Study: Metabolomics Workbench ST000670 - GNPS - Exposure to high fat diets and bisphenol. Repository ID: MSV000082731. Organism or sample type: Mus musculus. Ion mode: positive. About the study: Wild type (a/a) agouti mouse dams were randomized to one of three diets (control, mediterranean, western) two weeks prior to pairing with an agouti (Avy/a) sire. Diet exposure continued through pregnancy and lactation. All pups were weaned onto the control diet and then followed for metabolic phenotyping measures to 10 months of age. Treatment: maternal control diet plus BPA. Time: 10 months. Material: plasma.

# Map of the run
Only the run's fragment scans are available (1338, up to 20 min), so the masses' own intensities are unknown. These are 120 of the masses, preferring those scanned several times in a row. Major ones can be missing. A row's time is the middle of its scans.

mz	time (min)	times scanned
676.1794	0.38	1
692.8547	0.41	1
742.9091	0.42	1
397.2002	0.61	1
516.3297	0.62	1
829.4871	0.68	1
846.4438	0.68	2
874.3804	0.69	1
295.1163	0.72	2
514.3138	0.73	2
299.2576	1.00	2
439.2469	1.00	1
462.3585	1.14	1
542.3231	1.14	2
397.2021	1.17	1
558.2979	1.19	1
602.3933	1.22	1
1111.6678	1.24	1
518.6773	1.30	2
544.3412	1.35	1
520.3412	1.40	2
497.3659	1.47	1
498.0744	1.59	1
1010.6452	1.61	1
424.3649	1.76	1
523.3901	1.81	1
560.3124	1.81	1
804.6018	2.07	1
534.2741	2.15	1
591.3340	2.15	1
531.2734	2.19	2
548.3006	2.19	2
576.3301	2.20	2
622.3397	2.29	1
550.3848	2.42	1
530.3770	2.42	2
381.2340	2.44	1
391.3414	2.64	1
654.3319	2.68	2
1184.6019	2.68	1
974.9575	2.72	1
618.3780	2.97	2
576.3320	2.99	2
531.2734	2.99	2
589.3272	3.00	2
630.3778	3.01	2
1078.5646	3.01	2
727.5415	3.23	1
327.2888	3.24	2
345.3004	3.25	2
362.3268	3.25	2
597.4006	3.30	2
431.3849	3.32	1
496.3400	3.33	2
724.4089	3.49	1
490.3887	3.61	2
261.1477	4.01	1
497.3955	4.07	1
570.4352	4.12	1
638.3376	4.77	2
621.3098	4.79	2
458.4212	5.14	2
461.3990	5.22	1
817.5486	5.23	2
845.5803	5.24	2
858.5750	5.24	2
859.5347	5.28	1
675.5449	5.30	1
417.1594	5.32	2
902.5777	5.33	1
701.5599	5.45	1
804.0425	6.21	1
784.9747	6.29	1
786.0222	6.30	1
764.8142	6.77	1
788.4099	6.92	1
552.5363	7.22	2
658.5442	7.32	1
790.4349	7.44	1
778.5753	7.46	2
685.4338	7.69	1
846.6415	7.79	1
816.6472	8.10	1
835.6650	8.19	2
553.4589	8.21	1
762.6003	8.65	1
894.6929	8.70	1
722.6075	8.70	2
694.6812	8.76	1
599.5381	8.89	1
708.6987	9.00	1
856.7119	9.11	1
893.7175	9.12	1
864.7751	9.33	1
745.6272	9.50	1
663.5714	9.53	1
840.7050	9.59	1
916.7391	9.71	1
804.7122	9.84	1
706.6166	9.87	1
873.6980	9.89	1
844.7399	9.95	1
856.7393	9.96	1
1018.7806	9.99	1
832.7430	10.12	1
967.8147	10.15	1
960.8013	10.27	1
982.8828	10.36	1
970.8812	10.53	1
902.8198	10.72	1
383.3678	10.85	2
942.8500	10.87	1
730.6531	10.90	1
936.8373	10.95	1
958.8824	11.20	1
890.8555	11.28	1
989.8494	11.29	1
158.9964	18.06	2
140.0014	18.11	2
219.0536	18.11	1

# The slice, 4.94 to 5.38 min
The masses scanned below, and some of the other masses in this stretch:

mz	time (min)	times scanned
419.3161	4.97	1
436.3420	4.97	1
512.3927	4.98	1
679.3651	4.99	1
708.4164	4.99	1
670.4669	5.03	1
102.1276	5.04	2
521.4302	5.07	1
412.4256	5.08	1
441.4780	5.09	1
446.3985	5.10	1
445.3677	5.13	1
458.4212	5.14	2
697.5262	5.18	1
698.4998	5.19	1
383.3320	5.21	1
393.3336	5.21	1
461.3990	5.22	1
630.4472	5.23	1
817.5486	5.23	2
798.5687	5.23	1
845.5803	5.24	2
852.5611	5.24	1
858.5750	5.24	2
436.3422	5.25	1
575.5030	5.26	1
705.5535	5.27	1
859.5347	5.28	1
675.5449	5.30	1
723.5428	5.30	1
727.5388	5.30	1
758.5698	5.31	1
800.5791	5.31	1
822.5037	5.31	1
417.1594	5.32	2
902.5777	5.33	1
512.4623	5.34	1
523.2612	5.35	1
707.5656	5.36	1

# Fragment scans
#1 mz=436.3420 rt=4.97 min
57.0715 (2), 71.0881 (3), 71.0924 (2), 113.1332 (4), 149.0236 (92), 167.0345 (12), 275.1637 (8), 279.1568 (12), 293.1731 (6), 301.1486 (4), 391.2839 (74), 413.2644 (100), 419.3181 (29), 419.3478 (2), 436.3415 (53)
Ion C26H46NO4+, likely [M+NH4]+ of C26H42O4; structure open. This scan alone may not settle the call. Confidence 0.88.
Assigned peaks: 149.0236 = C8H5O3+ | 167.0345 = C8H7O4+ | 293.1731 = C17H25O4+ | 391.2839 = C24H39O4+ (C2H7N lost) | 419.3181 = C26H43O4+ (NH3 lost) | 436.3415 = C26H46NO4+ (precursor)

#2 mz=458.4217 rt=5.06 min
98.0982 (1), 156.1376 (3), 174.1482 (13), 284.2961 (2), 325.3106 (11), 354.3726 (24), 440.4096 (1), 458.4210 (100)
Tentative composition C27H56NO4+. Confidence 0.58.
Assigned peaks: 156.1376 = C9H18NO+ | 174.1482 = C9H20NO2+ | 284.2961 = C18H38NO+ | 325.3106 = C21H41O2+ | 354.3726 = C23H48NO+ | 440.4096 = C27H54NO3+ (H2O lost) | 458.4210 = C27H56NO4+ (precursor)

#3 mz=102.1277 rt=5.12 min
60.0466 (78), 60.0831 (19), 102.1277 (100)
Tentative composition C6H16N+.

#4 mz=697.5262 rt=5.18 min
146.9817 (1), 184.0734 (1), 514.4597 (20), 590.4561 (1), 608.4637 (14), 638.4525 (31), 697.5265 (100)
Lipid SM 32:1;O2 (C37H75N2O6P, [M+Na]+); chains and positions are not fixed. Confidence 0.93.
Assigned peaks: 638.4525 = C34H66NNaO6P+ (C3H9N lost) | 697.5265 = C37H75N2NaO6P+ (precursor)

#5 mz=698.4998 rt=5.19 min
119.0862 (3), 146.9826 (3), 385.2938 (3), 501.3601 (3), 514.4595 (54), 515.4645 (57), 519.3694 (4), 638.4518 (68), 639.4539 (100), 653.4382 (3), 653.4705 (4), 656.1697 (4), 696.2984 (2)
Formula candidates: C42H68NO7+ 0.28.

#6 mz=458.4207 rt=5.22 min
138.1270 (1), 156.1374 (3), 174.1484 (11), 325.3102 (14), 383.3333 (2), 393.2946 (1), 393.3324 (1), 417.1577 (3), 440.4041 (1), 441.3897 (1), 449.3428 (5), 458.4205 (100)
Ion C27H56NO4+, likely [M+H]+ of C27H55NO4; structure open. Confidence 0.91.
Candidates for C27H55NO4 [M+H]+, with the chance of each: CCCCCCCCCCCCCCCCCC(=O)OC(C)CN(CC(C)O)CC(C)O (in silico): 10% | not listed: 90%
Assigned peaks: 138.1270 = C9H16N+ | 156.1374 = C9H18NO+ | 174.1484 = C9H20NO2+ | 325.3102 = C21H41O2+ | 458.4205 = C27H56NO4+ (precursor)

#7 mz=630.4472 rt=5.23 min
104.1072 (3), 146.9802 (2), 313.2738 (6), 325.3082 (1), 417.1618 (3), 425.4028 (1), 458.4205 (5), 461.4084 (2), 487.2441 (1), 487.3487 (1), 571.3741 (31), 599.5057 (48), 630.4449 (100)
Tentative composition C32H66NNaO7P+.

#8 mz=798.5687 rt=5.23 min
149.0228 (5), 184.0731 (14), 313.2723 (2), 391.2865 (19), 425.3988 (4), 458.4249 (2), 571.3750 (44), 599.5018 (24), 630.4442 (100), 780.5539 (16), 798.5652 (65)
Tentative composition C44H81NO9P+. This scan alone may not settle the call. Confidence 0.81.
Assigned peaks: 149.0228 = C8H5O3+ | 184.0731 = C5H15NO4P+ | 391.2865 = C24H39O4+ | 571.3750 = C31H56O7P+ | 599.5018 = C39H67O4+ | 780.5539 = C44H79NO8P+ (H2O lost) | 798.5652 = C44H81NO9P+ (precursor)

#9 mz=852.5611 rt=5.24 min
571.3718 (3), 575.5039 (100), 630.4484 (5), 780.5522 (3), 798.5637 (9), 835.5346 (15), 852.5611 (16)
Level 3: PI 34:2 | C43H79O13P | [M+NH4]+. Only the total of carbons and double bonds is known.
Assigned peaks: 575.5039 = C37H67O4+ | 630.4484 = C34H65NO7P+ | 835.5346 = C43H80O13P+ (NH3 lost) | 852.5611 = C43H83NO13P+ (precursor)

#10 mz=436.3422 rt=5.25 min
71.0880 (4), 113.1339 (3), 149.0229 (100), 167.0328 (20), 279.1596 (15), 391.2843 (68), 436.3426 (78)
Ion C26H46NO4+, likely [M+NH4]+ of C26H42O4; structure open. Confidence 0.94.
Assigned peaks: 149.0229 = C8H5O3+ | 279.1596 = C16H23O4+ | 391.2843 = C24H39O4+ (C2H7N lost) | 436.3426 = C26H46NO4+ (precursor)

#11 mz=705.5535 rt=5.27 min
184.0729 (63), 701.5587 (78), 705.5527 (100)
Tentative composition C38H78N2O7P+.

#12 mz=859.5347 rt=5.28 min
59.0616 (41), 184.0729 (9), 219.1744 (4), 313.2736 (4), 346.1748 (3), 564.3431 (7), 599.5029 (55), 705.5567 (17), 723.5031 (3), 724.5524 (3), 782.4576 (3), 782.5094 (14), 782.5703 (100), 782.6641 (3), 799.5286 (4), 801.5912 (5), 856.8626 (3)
Tentative composition C45H80O13P+.

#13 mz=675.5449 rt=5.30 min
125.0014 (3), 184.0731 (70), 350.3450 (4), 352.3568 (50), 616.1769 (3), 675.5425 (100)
Fragments are those of a sphingomyelin. Mass fits SM 32:1;O2, C37H75N2O6P, as [M+H]+.
Assigned peaks: 184.0731 = C5H15NO4P+ | 352.3568 = C23H46NO+ | 675.5425 = C37H76N2O6P+ (precursor)

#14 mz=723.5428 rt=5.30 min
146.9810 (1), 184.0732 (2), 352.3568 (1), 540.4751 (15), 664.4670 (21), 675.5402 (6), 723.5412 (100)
Tentatively the lipid SM 34:2;O2 (C39H77N2O6P, [M+Na]+). Confidence 0.54.
Assigned peaks: 352.3568 = C23H46NO+ | 664.4670 = C36H68NNaO6P+ (C3H9N lost) | 723.5412 = C39H77N2NaO6P+ (precursor)

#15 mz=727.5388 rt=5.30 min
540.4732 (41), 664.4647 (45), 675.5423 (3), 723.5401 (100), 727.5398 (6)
Tentative composition C38H77N2NaO7P+. This ion alone may not settle the call. Much of the strong signal is not assigned to this ion.

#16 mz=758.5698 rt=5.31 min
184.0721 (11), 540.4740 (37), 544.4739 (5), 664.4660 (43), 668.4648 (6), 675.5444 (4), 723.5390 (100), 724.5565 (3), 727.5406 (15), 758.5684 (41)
The ion is C42H81NO8P+. This scan alone may not settle the call.

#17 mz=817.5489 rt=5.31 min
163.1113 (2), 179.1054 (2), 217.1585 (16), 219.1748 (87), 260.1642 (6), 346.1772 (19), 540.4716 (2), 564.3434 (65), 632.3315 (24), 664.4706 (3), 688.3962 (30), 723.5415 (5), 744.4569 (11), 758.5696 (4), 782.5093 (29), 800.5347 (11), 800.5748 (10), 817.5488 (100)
Ion C48H73N4O7+, likely [M+NH4]+ of C48H69N3O7; structure open. Confidence 0.74. Class: Benzene and substituted derivatives.
Candidates for C48H69N3O7 [M+NH4]+, with the chance of each: CC(C)(C)c1cc(Cn2c(=O)n(Cc3cc(C(C)(C)C)c(O)c(C(C)(C)C)c3)c(=O)n(C(O)c3cc(C(C)(C)C)c(O)c(C(C)(C)C)c3)c2=O)cc(C(C)(C)C)c1O (in silico): 12% | CC(C)(C)c1cc(Cn2c(=O)n(Cc3cc(C(C)(C)C)c(O)c(C(C)(C)C)c3)c(=O)n(Cc3cc(C(C)(C)C)c(O)c(C(C)(C)CO)c3)c2=O)cc(C(C)(C)C)c1O (in silico): 4% | not listed: 84%
Assigned peaks: 217.1585 = C15H21O+ | 219.1748 = C15H23O+ | 260.1642 = C16H22NO2+ | 346.1772 = C18H24N3O4+ | 564.3434 = C33H46N3O5+ | 632.3315 = C36H46N3O7+ | 688.3962 = C40H54N3O7+ | 744.4569 = C44H62N3O7+ (C4H11N lost) | 782.5093 = C48H68N3O6+ (H2O + NH3 lost) | 817.5488 = C48H73N4O7+ (precursor)

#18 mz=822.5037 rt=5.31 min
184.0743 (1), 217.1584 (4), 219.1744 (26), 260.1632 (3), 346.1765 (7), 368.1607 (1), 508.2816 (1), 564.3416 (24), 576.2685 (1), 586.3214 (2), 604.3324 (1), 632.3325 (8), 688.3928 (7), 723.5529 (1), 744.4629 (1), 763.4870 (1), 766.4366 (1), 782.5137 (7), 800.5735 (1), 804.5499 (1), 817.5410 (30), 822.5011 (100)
Tentative composition C48H69N3NaO7+. Confidence 0.61.
Candidates for C48H69N3O7 [M+Na]+, with the chance of each: CC(C)(C)c1cc(Cn2c(=O)n(Cc3cc(C(C)(C)C)c(O)c(C(C)(C)C)c3)c(=O)n(C(O)c3cc(C(C)(C)C)c(O)c(C(C)(C)C)c3)c2=O)cc(C(C)(C)C)c1O (in silico): 5% | CC(C)(C)c1cc(Cn2c(=O)n(Cc3cc(C(C)(C)C)c(O)c(C(C)(C)C)c3)c(=O)n(Cc3cc(C(C)(C)C)c(O)c(C(C)(C)CO)c3)c2=O)cc(C(C)(C)C)c1O (in silico): 5% | CC(C)(C)c1cc(Cn2c(=O)n(Cc3cc(C(C)(C)C)c(O)c(C(C)(C)C)c3)c(=O)n(Cc3cc(C(C)(C)C)c(O)c(C(C)(C)C)c3O)c2=O)cc(C(C)(C)C)c1O (in silico): 3% | not listed: 87%
Assigned peaks: 217.1584 = C15H21O+ | 219.1744 = C15H23O+ | 586.3214 = C36H44NO6+ | 822.5011 = C48H69N3NaO7+ (precursor)

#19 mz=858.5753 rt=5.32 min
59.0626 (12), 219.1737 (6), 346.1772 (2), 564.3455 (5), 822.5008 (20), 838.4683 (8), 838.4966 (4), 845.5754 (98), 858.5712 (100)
Tentative composition C50H76N5O7+. This ion alone may not settle the call. Much of the strong signal is not assigned to this ion.

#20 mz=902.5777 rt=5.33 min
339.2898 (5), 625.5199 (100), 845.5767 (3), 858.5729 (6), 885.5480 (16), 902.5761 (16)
PI 38:5, C47H81O13P, [M+NH4]+; phosphatidylinositol by its class-specific fragments. Sum composition; the individual chains are not resolved.
Assigned peaks: 339.2898 = C21H39O3+ | 885.5480 = C47H82O13P+ (NH3 lost) | 902.5761 = C47H85NO13P+ (precursor)

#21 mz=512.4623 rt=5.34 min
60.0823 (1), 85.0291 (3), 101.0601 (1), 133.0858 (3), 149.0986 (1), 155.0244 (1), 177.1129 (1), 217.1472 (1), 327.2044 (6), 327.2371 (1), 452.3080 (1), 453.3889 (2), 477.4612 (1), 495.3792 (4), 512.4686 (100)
Mass differences fit C3H9N to 453.3889. Small ions: 85.0291 C4H5O2+. Commonly read as 85.0291 (the acylcarnitine marker), though other structures fit.

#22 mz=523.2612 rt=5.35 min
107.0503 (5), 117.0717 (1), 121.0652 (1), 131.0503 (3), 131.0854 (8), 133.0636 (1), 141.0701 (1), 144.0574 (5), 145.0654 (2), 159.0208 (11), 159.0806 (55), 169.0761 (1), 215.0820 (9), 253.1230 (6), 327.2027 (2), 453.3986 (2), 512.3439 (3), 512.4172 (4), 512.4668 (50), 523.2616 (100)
Small ions: 131.0854 C10H11+, 107.0503 C7H7O+.

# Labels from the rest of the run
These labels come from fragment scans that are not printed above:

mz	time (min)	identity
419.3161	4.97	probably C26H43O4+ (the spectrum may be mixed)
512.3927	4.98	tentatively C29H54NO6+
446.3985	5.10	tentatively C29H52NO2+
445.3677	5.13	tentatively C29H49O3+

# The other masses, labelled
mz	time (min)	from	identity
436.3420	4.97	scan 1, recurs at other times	probably C26H42O4 [M+NH4]+ (perhaps background, or a peak's tail)
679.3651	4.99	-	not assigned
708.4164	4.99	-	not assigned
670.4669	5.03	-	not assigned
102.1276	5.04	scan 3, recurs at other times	tentatively C6H16N+ (perhaps background, or a peak's tail)
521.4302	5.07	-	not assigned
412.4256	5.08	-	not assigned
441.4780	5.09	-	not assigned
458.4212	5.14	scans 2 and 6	probably C27H55NO4 [M+H]+
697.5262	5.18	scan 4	SM 32:1;O2, C37H75N2O6P [M+Na]+
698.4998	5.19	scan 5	not assigned
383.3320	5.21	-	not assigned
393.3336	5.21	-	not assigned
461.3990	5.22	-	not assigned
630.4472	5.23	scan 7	tentatively C32H66NNaO7P+
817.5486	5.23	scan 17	probably C48H69N3O7 [M+NH4]+
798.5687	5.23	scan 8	tentatively C44H81NO9P+
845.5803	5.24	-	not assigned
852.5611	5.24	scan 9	PI 34:2, C43H79O13P [M+NH4]+
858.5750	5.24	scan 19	tentatively C50H76N5O7+ (the spectrum may be mixed)
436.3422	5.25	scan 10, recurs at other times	probably C26H42O4 [M+NH4]+ (perhaps background, or a peak's tail)
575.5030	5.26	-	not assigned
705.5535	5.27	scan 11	tentatively C38H78N2O7P+
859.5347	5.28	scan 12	tentatively C45H80O13P+
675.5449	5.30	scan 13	SM 32:1;O2, C37H75N2O6P [M+H]+
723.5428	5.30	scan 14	tentatively SM 34:2;O2, C39H77N2O6P [M+Na]+
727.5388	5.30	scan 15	tentatively C38H77N2NaO7P+ (the spectrum may be mixed)
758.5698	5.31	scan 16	probably C42H81NO8P+
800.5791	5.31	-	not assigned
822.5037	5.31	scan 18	tentatively C48H69N3NaO7+
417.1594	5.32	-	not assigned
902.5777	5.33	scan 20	PI 38:5, C47H81O13P [M+NH4]+
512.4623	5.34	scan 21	not assigned
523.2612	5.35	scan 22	not assigned
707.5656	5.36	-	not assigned